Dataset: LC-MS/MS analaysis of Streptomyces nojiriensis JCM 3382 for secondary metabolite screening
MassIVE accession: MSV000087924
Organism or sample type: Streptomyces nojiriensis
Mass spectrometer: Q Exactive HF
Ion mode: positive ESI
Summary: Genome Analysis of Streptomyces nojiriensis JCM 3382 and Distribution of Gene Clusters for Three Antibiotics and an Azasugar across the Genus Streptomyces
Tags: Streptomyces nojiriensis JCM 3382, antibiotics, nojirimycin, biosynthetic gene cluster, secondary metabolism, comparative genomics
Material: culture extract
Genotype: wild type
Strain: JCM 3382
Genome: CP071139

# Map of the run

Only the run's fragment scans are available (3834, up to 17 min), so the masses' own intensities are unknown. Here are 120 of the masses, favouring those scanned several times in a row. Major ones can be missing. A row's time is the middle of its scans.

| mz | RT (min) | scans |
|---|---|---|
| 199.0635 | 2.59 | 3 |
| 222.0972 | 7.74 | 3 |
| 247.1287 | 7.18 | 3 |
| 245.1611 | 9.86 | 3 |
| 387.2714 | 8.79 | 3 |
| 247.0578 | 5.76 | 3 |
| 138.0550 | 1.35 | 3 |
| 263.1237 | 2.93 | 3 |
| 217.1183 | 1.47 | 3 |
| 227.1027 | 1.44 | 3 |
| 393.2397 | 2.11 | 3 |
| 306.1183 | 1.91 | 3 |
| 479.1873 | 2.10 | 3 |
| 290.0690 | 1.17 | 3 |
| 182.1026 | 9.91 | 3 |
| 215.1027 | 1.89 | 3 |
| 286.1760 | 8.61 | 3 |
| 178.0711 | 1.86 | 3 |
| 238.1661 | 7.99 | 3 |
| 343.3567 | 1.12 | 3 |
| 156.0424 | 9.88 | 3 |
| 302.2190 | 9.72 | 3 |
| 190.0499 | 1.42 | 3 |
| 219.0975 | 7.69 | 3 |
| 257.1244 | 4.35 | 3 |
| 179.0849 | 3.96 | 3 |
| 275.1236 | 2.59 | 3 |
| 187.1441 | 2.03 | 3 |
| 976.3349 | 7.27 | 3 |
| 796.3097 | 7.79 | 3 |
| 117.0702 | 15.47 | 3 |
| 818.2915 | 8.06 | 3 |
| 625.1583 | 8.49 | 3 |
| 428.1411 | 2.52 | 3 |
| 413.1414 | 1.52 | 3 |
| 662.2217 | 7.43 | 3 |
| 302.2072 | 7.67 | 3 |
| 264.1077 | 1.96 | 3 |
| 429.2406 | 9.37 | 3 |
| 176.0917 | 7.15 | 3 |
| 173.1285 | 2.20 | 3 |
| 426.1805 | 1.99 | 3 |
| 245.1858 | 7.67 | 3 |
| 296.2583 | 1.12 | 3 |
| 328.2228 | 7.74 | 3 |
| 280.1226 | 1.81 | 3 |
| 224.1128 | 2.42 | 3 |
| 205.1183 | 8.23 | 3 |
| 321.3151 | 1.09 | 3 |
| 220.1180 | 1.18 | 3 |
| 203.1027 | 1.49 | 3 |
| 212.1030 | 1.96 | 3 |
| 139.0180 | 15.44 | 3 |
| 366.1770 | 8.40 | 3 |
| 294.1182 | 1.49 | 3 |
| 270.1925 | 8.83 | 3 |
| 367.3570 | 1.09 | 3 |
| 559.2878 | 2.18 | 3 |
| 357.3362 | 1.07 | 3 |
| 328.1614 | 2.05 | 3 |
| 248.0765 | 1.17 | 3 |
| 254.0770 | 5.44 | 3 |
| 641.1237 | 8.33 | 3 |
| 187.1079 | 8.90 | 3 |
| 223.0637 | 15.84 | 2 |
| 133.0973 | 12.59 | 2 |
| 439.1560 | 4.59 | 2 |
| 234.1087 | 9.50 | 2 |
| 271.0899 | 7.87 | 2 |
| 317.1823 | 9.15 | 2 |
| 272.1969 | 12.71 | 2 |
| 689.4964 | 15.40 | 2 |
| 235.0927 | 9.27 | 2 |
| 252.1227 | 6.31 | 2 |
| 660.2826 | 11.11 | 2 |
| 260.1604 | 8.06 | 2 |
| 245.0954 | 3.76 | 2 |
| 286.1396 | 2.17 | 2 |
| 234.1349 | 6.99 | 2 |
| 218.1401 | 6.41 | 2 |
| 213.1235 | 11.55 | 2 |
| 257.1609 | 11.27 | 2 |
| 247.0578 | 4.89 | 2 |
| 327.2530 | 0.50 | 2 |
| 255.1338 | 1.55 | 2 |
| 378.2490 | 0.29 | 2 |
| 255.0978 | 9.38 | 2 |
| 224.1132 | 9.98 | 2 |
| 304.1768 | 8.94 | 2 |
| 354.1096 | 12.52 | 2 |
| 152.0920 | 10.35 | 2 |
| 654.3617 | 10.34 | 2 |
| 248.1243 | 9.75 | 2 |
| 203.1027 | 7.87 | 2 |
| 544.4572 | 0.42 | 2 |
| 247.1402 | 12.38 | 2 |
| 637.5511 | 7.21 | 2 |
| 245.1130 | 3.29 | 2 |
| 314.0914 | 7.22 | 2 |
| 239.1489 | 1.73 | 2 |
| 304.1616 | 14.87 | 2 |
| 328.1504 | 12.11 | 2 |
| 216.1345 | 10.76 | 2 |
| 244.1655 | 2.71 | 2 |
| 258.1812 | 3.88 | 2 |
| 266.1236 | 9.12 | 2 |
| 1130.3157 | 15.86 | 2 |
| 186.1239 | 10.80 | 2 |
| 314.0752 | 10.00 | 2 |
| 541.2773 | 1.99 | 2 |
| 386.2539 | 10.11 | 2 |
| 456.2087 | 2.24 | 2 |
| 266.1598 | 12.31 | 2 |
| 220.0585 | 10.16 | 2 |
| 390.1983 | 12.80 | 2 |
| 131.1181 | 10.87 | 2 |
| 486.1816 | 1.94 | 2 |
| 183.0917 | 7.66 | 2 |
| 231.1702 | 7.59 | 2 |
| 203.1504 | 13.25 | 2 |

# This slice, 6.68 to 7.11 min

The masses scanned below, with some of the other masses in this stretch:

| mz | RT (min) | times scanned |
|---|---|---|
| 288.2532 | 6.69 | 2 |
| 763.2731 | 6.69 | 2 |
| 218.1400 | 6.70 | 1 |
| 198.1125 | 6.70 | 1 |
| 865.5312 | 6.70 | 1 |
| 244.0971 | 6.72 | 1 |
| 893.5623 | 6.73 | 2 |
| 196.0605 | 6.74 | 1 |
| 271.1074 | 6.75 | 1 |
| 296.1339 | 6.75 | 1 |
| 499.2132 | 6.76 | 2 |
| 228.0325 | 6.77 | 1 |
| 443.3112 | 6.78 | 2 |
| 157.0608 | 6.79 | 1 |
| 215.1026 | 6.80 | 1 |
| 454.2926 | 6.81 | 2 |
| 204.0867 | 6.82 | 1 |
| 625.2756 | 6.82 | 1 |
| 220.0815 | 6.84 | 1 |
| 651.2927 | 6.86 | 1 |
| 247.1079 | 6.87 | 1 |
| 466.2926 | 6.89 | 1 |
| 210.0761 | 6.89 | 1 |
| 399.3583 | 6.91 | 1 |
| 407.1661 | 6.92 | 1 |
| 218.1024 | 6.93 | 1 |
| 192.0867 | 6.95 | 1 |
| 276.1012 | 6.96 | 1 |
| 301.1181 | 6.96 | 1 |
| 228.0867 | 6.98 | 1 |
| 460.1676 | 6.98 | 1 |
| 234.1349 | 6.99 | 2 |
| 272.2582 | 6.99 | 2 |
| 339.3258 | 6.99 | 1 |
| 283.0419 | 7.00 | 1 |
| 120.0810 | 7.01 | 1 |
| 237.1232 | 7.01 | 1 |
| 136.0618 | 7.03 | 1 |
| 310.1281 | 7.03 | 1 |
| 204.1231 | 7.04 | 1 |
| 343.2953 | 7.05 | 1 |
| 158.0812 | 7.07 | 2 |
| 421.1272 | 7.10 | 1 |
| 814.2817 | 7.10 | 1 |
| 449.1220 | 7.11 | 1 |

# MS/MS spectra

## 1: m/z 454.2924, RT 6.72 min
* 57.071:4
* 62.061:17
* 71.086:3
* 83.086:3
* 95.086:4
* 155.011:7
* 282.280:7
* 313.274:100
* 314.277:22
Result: LPE 16:0, C21H44NO7P, [M+H]+; lysophosphatidylethanolamine by its class-specific fragments. Branching and the place of the chain on the backbone are not determined.
Annotated peaks:
  313.274: C19H37O3+
  282.280: C18H36NO+
  155.011: C3H8O5P+
  62.061: C2H8NO+

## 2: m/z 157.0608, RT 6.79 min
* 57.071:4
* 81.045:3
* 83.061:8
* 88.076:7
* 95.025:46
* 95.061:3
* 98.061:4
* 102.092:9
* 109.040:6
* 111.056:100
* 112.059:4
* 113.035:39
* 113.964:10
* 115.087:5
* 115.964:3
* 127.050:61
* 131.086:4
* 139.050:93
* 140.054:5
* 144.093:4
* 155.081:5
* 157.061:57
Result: Ion C6H9N2O3+, likely [M+H]+ of C6H8N2O3; structure open.
Annotated peaks:
  157.061: C6H9N2O3+ precursor
  139.050: C6H7N2O2+ (loss of H2O)
  127.050: C5H7N2O2+ (loss of CH2O)
  113.035: C4H5N2O2+ (loss of C2H4O)
  111.056: C5H7N2O+ (loss of CH2O2)
  109.040: C5H5N2O+ (loss of CH4O2)
  95.025: C4H3N2O+ (loss of C2H6O2)
  83.061: C4H7N2+ (loss of C2H2O3)
  57.071: C4H9+ (loss of C2N2O3)
Ranked candidates for C6H8N2O3 [M+H]+:
  O=C(c1c[nH]cn1)C(O)CO (in silico) 0.21
  O=C(O)C(O)Cc1c[nH]cn1 0.06
  something else 0.73

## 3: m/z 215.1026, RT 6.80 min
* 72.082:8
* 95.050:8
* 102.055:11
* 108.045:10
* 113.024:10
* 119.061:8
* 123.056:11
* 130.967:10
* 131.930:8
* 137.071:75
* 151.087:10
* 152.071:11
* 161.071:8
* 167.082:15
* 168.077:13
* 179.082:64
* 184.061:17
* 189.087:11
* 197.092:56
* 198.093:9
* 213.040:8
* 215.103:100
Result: Ion C9H15N2O4+, likely [M+H]+ of C9H14N2O4; structure open.
Annotated peaks:
  215.103: C9H15N2O4+ precursor
  197.092: C9H13N2O3+ (loss of H2O)
  189.087: C7H13N2O4+ (loss of C2H2)
  184.061: C8H10NO4+ (loss of CH5N)
  179.082: C9H11N2O2+ (loss of 2 H2O)
  167.082: C8H11N2O2+ (loss of CH4O2)
  161.071: C9H9N2O+ (loss of 3 H2O)
  152.071: C8H10NO2+ (loss of CH5NO2)
  151.087: C8H11N2O+ (loss of CH2O2 + H2O)
  137.071: C7H9N2O+ (loss of C2H6O3)
  123.056: C6H7N2O+ (loss of C3H8O3)
  119.061: C7H7N2+
  113.024: C5H5O3+
  108.045: C6H6NO+
  102.055: C4H8NO2+
  95.050: C6H7O+
  72.082: C4H10N+

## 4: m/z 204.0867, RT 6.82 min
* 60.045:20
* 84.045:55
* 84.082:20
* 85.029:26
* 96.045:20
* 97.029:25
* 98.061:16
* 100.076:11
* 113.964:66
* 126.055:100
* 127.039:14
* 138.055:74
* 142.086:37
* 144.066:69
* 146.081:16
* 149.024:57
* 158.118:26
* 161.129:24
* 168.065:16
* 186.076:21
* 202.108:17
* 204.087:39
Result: The ion is C8H14NO5+. Class: Organooxygen compounds.
Annotated peaks:
  204.087: C8H14NO5+ precursor
  186.076: C8H12NO4+ (loss of H2O)
  168.065: C8H10NO3+ (loss of 2 H2O)
  146.081: C6H12NO3+ (loss of C2H2O2)
  144.066: C6H10NO3+ (loss of C2H4O2)
  142.086: C7H12NO2+ (loss of CH2O3)
  138.055: C7H8NO2+
  127.039: C6H7O3+ (loss of C2H7NO2)
  126.055: C6H8NO2+ (loss of C2H6O3)
  100.076: C5H10NO+
  98.061: C5H8NO+
  97.029: C5H5O2+
  96.045: C5H6NO+
  85.029: C4H5O2+
  84.082: C5H10N+
  84.045: C4H6NO+
  60.045: C2H6NO+

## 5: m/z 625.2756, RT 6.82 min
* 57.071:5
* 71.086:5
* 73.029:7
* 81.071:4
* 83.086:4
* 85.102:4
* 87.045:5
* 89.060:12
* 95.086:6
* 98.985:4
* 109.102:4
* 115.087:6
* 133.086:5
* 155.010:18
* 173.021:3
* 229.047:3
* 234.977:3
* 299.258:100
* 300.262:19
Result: Best ion formula, uncertain: C24H51O14P2+. Class: Glycerophospholipids.
Annotated peaks:
  299.258: C18H35O3+
  155.010: C3H8O5P+
  133.086: C6H13O3+
  95.086: C7H11+
  89.060: C4H9O2+
  87.045: C4H7O2+
  83.086: C6H11+
  81.071: C6H9+
  73.029: C3H5O2+
  71.086: C5H11+
  57.071: C4H9+

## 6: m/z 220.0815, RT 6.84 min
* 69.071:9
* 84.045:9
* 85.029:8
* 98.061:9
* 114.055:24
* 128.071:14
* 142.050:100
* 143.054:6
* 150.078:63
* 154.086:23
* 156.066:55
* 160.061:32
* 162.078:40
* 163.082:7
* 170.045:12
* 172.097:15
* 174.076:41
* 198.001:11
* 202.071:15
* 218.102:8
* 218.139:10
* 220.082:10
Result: Ion C8H14NO6+, likely [M+H]+ of C8H13NO6; structure open.
Annotated peaks:
  220.082: C8H14NO6+ precursor
  202.071: C8H12NO5+ (loss of H2O)
  174.076: C7H12NO4+ (loss of CH2O2)
  170.045: C7H8NO4+
  162.078: C6H12NO4+ (loss of C2H2O2)
  160.061: C6H10NO4+ (loss of C2H4O2)
  156.066: C7H10NO3+ (loss of CH2O2 + H2O)
  142.050: C6H8NO3+ (loss of C2H6O3)
  128.071: C6H10NO2+ (loss of C2H4O4)
  114.055: C5H8NO2+
  98.061: C5H8NO+
  85.029: C4H5O2+
  84.045: C4H6NO+
  69.071: C5H9+
Ranked candidates for C8H13NO6 [M+H]+:
  2-[(2-methoxyacetyl)amino]pentanedioic acid, COCC(=O)NC(CCC(=O)O)C(=O)O 0.15
  COC(=O)CNC(CCC(=O)O)C(=O)O (in silico) 0.03
  something else 0.82

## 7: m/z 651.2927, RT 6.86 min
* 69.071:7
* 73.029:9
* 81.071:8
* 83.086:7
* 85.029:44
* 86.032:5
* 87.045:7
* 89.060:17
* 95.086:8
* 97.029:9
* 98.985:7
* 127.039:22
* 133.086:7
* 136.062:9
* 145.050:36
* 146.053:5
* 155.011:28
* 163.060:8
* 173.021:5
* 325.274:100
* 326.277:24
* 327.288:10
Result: By mass alone: 163.060 C6H11O5+, 145.050 C6H9O4+, 136.062 C5H6N5+, 133.086 C6H13O3+, 127.039 C6H7O3+, 97.029 C5H5O2+, 95.086 C7H11+, 89.060 C4H9O2+, 87.045 C4H7O2+, 85.029 C4H5O2+, 83.086 C6H11+.

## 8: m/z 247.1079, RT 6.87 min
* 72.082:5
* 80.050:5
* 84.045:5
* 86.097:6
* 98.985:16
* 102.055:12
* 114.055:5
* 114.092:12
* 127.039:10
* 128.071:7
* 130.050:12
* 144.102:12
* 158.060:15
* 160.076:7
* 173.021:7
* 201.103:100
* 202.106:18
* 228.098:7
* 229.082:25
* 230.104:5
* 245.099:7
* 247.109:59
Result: Formula C13H14N2O3 ([M+H]+), rings plus double bonds: 8. No structure assigned.
Annotated peaks:
  247.109: C13H15N2O3+ precursor
  201.103: C12H13N2O+ (loss of CH2O2)
  160.076: C10H10NO+ (loss of C3H5NO2)
  158.060: C10H8NO+ (loss of C3H7NO2)
  130.050: C5H8NO3+
  128.071: C6H10NO2+
  127.039: C6H7O3+
  114.055: C5H8NO2+
  102.055: C4H8NO2+
  84.045: C4H6NO+
  80.050: C5H6N+
  72.082: C4H10N+

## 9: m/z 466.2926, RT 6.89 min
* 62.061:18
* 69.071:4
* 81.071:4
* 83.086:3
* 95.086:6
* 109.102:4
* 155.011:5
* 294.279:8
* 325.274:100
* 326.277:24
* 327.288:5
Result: Lipid: LPE 17:1 (C22H44NO7P, [M+H]+).
Annotated peaks:
  325.274: C20H37O3+
  294.279: C19H36NO+
  155.011: C3H8O5P+
  95.086: C7H11+
  81.071: C6H9+
  69.071: C5H9+
  62.061: C2H8NO+

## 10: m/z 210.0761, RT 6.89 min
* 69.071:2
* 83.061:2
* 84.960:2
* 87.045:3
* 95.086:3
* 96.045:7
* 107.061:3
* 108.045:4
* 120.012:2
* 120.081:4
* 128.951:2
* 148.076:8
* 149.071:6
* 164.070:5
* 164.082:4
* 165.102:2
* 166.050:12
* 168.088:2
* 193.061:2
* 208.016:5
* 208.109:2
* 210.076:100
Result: Ion C10H12NO4+, likely [M+H]+ of C10H11NO4; structure open.
Annotated peaks:
  210.076: C10H12NO4+ precursor
  166.050: C8H8NO3+ (loss of C2H4O)
  164.070: C9H10NO2+ (loss of CH2O2)
  148.076: C9H10NO+ (loss of CH2O3)
  120.081: C8H10N+ (loss of C2H2O4)
  108.045: C6H6NO+
  96.045: C5H6NO+
  95.086: C7H11+
  87.045: C4H7O2+
  69.071: C5H9+

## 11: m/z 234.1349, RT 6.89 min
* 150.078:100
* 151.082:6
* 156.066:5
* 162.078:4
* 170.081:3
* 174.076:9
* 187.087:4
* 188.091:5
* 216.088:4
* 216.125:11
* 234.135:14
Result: Best ion formula, uncertain: C11H16N5O+. This spectrum alone may not be enough to confirm it.
Annotated peaks:
  234.135: C11H16N5O+ precursor
  216.125: C11H14N5+ (loss of H2O)
  150.078: C6H8N5+ (loss of C5H8O)
Ranked candidates for C11H15N5O [M+H]+:
  2-methyl-4-[(9-methylpurin-6-yl)amino]but-2-en-1-ol, CC(=CCNc1ncnc2c1ncn2C)CO 0.23
  2-methyl-4-[(7-methylpurin-6-yl)amino]but-2-en-1-ol, CC(=CCNc1ncnc2ncn(C)c12)CO 0.03
  CC(=CCNc1ncn(C)c2ncnc1-2)CO (in silico) 0.03
  something else 0.71

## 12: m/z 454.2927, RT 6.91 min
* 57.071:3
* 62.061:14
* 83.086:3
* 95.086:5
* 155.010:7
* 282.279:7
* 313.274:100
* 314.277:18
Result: lysophosphatidylethanolamine; LPE 16:0; C21H44NO7P; [M+H]+. The spectrum gives chain length, not branching or attachment site.
Annotated peaks:
  313.274: C19H37O3+
  282.279: C18H36NO+
  155.010: C3H8O5P+
  95.086: C7H11+
  62.061: C2H8NO+

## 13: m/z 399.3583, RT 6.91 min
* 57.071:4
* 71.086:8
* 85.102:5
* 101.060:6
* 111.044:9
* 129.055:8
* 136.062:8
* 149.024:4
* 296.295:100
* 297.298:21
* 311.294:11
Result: Likely pendecamaine, CCCCCCCCCCCCCCCC(=O)NCCC[N+](C)(C)CC(=O)[O-] or a close isomer (C23H46N2O3, [M+H]+). Class: Carboxylic acids and derivatives.
Annotated peaks:
  296.295: C19H38NO+
  129.055: C6H9O3+
  111.044: C6H7O2+
  101.060: C5H9O2+
  85.102: C6H13+
  71.086: C5H11+
  57.071: C4H9+

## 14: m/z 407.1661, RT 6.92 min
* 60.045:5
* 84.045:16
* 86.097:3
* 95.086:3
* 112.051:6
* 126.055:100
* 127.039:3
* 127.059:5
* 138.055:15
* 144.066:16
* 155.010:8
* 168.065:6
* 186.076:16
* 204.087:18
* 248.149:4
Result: Tentatively NAGOS-2, CC(=O)NC1C(O)OC(CO)C(OC2OC(CO)C(O)C(O)C2NC(C)=O)C1O (C16H28N2O11, [M+H-H2O]+).
Annotated peaks:
  248.149: C11H22NO5+
  204.087: C8H14NO5+
  186.076: C8H12NO4+
  168.065: C8H10NO3+
  144.066: C6H10NO3+
  138.055: C7H8NO2+
  126.055: C6H8NO2+
  84.045: C4H6NO+
  60.045: C2H6NO+
Ranked candidates for C16H28N2O11 [M+H-H2O]+:
  NAGOS-2, CC(=O)NC1C(O)OC(CO)C(OC2OC(CO)C(O)C(O)C2NC(C)=O)C1O 0.64
  GlcpNAc-(1->3)-GalpNAc, CC(=O)NC1C(OC2C(O)C(CO)OC(O)C2NC(C)=O)OC(CO)C(O)C1O 0.07
  CC(=O)NC1C(O)OC(COC2OC(CO)C(O)C(O)C2NC(C)=O)C(O)C1O 0.03
  something else 0.26

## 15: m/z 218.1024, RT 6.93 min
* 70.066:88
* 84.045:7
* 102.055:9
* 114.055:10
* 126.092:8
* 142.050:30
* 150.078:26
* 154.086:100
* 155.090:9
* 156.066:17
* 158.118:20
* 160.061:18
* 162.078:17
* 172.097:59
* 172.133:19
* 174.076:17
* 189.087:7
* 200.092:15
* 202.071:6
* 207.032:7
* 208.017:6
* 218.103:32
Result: Ion C9H16NO5+, likely [M+H]+ of C9H15NO5; structure open.
Annotated peaks:
  218.103: C9H16NO5+ precursor
  202.071: C8H12NO5+ (loss of CH4)
  200.092: C9H14NO4+ (loss of H2O)
  174.076: C7H12NO4+ (loss of C2H4O)
  172.097: C8H14NO3+ (loss of CH2O2)
  162.078: C6H12NO4+ (loss of C3H4O)
  160.061: C6H10NO4+ (loss of C3H6O)
  156.066: C7H10NO3+ (loss of C2H6O2)
  154.086: C8H12NO2+ (loss of CH2O2 + H2O)
  142.050: C6H8NO3+ (loss of C3H8O2)
  126.092: C7H12NO+ (loss of C2H4O4)
  114.055: C5H8NO2+
  102.055: C4H8NO2+
  84.045: C4H6NO+
  70.066: C4H8N+

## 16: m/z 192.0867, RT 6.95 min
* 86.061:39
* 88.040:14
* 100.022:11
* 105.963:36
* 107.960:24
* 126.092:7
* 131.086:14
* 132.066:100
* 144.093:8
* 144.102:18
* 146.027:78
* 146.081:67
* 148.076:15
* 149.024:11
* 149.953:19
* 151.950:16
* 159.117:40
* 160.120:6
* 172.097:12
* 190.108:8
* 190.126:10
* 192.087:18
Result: Ion C7H14NO5+, likely [M+H]+ of C7H13NO5; structure open.

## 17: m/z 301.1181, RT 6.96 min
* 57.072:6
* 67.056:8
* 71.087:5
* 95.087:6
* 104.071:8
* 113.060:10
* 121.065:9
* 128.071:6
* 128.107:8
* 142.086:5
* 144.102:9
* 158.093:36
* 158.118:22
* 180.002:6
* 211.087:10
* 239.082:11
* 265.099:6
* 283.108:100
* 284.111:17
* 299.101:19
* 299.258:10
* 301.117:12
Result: Ion C16H17N2O4+, likely [M+H]+ of C16H16N2O4; structure open.
Annotated peaks:
  301.117: C16H17N2O4+ precursor
  283.108: C16H15N2O3+ (loss of H2O)
  239.082: C14H11N2O2+ (loss of C2H6O2)
  211.087: C13H11N2O+ (loss of C3H6O3)
  142.086: C7H12NO2+
  128.071: C6H10NO2+
  121.065: C8H9O+
  113.060: C6H9O2+
  104.071: C4H10NO2+

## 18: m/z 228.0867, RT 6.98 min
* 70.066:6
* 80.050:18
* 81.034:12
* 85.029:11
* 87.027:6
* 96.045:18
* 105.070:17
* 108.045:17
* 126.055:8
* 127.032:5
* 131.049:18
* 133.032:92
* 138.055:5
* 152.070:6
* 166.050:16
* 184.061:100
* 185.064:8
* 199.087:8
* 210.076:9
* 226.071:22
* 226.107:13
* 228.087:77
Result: Ion C10H14NO5+, likely [M+H]+ of C10H13NO5; structure open.
Annotated peaks:
  228.087: C10H14NO5+ precursor
  184.061: C8H10NO4+ (loss of C2H4O)
  166.050: C8H8NO3+ (loss of C2H6O2)
  152.070: C8H10NO2+ (loss of C2H4O3)
  138.055: C7H8NO2+ (loss of C3H6O3)
  131.049: C9H7O+
  126.055: C6H8NO2+
  108.045: C6H6NO+
  105.070: C8H9+
  96.045: C5H6NO+
  85.029: C4H5O2+
  81.034: C5H5O+
  80.050: C5H6N+
  70.066: C4H8N+

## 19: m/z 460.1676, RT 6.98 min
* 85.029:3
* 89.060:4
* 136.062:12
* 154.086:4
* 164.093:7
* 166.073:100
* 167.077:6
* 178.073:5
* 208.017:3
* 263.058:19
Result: Mass differences fit C12H20O10 to 136.062. By mass alone: 166.073 C6H8N5O+, 164.093 C7H10N5+, 136.062 C5H6N5+.

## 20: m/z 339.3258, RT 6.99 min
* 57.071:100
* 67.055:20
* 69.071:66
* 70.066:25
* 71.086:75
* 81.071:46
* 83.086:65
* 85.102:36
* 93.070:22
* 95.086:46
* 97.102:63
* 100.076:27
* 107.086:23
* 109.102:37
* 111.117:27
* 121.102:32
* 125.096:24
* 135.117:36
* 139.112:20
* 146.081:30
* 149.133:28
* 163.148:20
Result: By mass alone: 139.112 C9H15O+, 135.117 C10H15+, 125.096 C8H13O+, 121.102 C9H13+, 111.117 C8H15+, 109.102 C8H13+, 107.086 C8H11+, 100.076 C5H10NO+, 97.102 C7H13+, 95.086 C7H11+, 93.070 C7H9+, 85.102 C6H13+, 83.086 C6H11+, 81.071 C6H9+.

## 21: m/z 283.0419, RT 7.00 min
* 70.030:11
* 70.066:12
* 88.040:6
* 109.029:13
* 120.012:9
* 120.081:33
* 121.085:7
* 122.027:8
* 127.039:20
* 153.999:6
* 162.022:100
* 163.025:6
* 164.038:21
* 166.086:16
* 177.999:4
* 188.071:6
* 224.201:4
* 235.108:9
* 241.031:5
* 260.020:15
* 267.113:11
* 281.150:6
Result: Formula candidates: C8H15N2O5S2+ 0.65. The first would be C8H14N2O5S2 as [M+H]+. Under C8H15N2O5S2+: fragments: 241.031 C6H13N2O4S2+, 177.999 C5H8NO2S2+, 164.038 C5H10NO3S+, 162.022 C5H8NO3S+, 153.999 C3H8NO2S2+, 127.039 C6H7O3+, 122.027 C3H8NO2S+, 120.081 C8H10N+, 120.012 C3H6NO2S+, 109.029 C6H5O2+, 88.040 C3H6NO2+, 70.066 C4H8N+, 70.030 C3H4NO+.

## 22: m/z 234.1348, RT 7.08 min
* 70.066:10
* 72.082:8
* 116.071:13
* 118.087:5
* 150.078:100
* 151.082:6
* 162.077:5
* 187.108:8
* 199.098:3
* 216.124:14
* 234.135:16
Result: Ion C11H16N5O+, likely [M+H]+ of C11H15N5O; structure open. Class: Imidazopyrimidines.
Annotated peaks:
  234.135: C11H16N5O+ precursor
  216.124: C11H14N5+ (loss of H2O)
  162.077: C7H8N5+ (loss of C4H8O)
  150.078: C6H8N5+ (loss of C5H8O)
  72.082: C4H10N+
  70.066: C4H8N+

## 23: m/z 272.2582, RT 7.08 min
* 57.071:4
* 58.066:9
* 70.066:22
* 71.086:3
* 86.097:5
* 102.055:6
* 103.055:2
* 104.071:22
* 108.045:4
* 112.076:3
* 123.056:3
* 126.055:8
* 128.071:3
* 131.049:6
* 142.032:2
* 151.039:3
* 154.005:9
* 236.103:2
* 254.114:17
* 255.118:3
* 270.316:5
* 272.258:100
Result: Ion C16H34NO2+, likely [M+H]+ of C16H33NO2; structure open.
Annotated peaks:
  272.258: C16H34NO2+ precursor
  112.076: C6H10NO+
  104.071: C4H10NO2+
  102.055: C4H8NO2+
  86.097: C5H12N+
  71.086: C5H11+
  70.066: C4H8N+
  58.066: C3H8N+
  57.071: C4H9+
Ranked candidates for C16H33NO2 [M+H]+:
  delmopinol, CCCC(CCC)CCCC1COCCN1CCO 0.47
  2-(Dodecyldimethylammonio)acetate, CCCCCCCCCCCC[N+](C)(C)CC(=O)[O-] 0.04
  something else 0.49

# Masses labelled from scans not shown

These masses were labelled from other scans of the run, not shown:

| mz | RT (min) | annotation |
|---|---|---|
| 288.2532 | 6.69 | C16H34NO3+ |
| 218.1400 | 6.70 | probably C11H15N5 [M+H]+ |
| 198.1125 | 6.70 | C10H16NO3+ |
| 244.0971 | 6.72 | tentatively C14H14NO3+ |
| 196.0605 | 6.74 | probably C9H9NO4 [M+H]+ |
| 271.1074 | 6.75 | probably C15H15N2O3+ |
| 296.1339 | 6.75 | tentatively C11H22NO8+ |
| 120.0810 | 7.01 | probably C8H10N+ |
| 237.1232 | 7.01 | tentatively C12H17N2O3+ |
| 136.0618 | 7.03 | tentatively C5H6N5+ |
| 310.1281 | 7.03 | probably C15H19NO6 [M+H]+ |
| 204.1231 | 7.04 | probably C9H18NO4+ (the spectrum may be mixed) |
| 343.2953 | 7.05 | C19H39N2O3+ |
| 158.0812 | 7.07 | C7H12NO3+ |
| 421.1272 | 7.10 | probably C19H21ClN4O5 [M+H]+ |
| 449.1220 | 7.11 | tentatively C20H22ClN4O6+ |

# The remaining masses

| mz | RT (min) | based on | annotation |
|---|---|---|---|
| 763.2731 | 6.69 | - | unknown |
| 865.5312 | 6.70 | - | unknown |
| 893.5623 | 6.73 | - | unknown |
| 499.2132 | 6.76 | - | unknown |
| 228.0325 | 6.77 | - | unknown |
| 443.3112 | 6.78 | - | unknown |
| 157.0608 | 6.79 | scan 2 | probably C6H8N2O3 [M+H]+ |
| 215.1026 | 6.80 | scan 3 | probably C9H14N2O4 [M+H]+ |
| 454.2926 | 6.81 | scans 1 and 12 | LPE 16:0, C21H44NO7P [M+H]+ |
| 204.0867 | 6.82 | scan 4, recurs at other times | C8H14NO5+ (perhaps background, or a peak's tail) |
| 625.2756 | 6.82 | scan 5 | tentatively C24H51O14P2+ |
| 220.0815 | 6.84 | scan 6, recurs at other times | probably C8H13NO6 [M+H]+ (perhaps background, or a peak's tail) |
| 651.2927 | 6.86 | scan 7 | unknown |
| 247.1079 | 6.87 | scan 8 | probably C13H14N2O3 [M+H]+ |
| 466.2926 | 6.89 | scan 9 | LPE 17:1, C22H44NO7P [M+H]+ |
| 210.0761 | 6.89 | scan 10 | probably C10H11NO4 [M+H]+ |
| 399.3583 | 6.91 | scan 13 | likely pendecamaine or an isomer, C23H46N2O3 [M+H]+, usually a lab contaminant |
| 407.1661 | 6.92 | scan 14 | tentatively NAGOS-2, C16H28N2O11 [M+H-H2O]+ |
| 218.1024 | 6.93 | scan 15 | probably C9H15NO5 [M+H]+ |
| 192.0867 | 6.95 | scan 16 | probably C7H13NO5 [M+H]+ |
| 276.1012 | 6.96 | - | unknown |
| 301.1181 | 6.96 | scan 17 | probably C16H16N2O4 [M+H]+ |
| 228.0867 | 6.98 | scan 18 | probably C10H13NO5 [M+H]+ |
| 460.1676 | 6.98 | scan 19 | unknown |
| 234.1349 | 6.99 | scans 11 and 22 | probably C11H15N5O [M+H]+ |
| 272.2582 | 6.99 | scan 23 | probably C16H33NO2 [M+H]+ |
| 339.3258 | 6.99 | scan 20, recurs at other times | unknown (perhaps background, or a peak's tail) |
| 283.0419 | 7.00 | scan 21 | unknown |
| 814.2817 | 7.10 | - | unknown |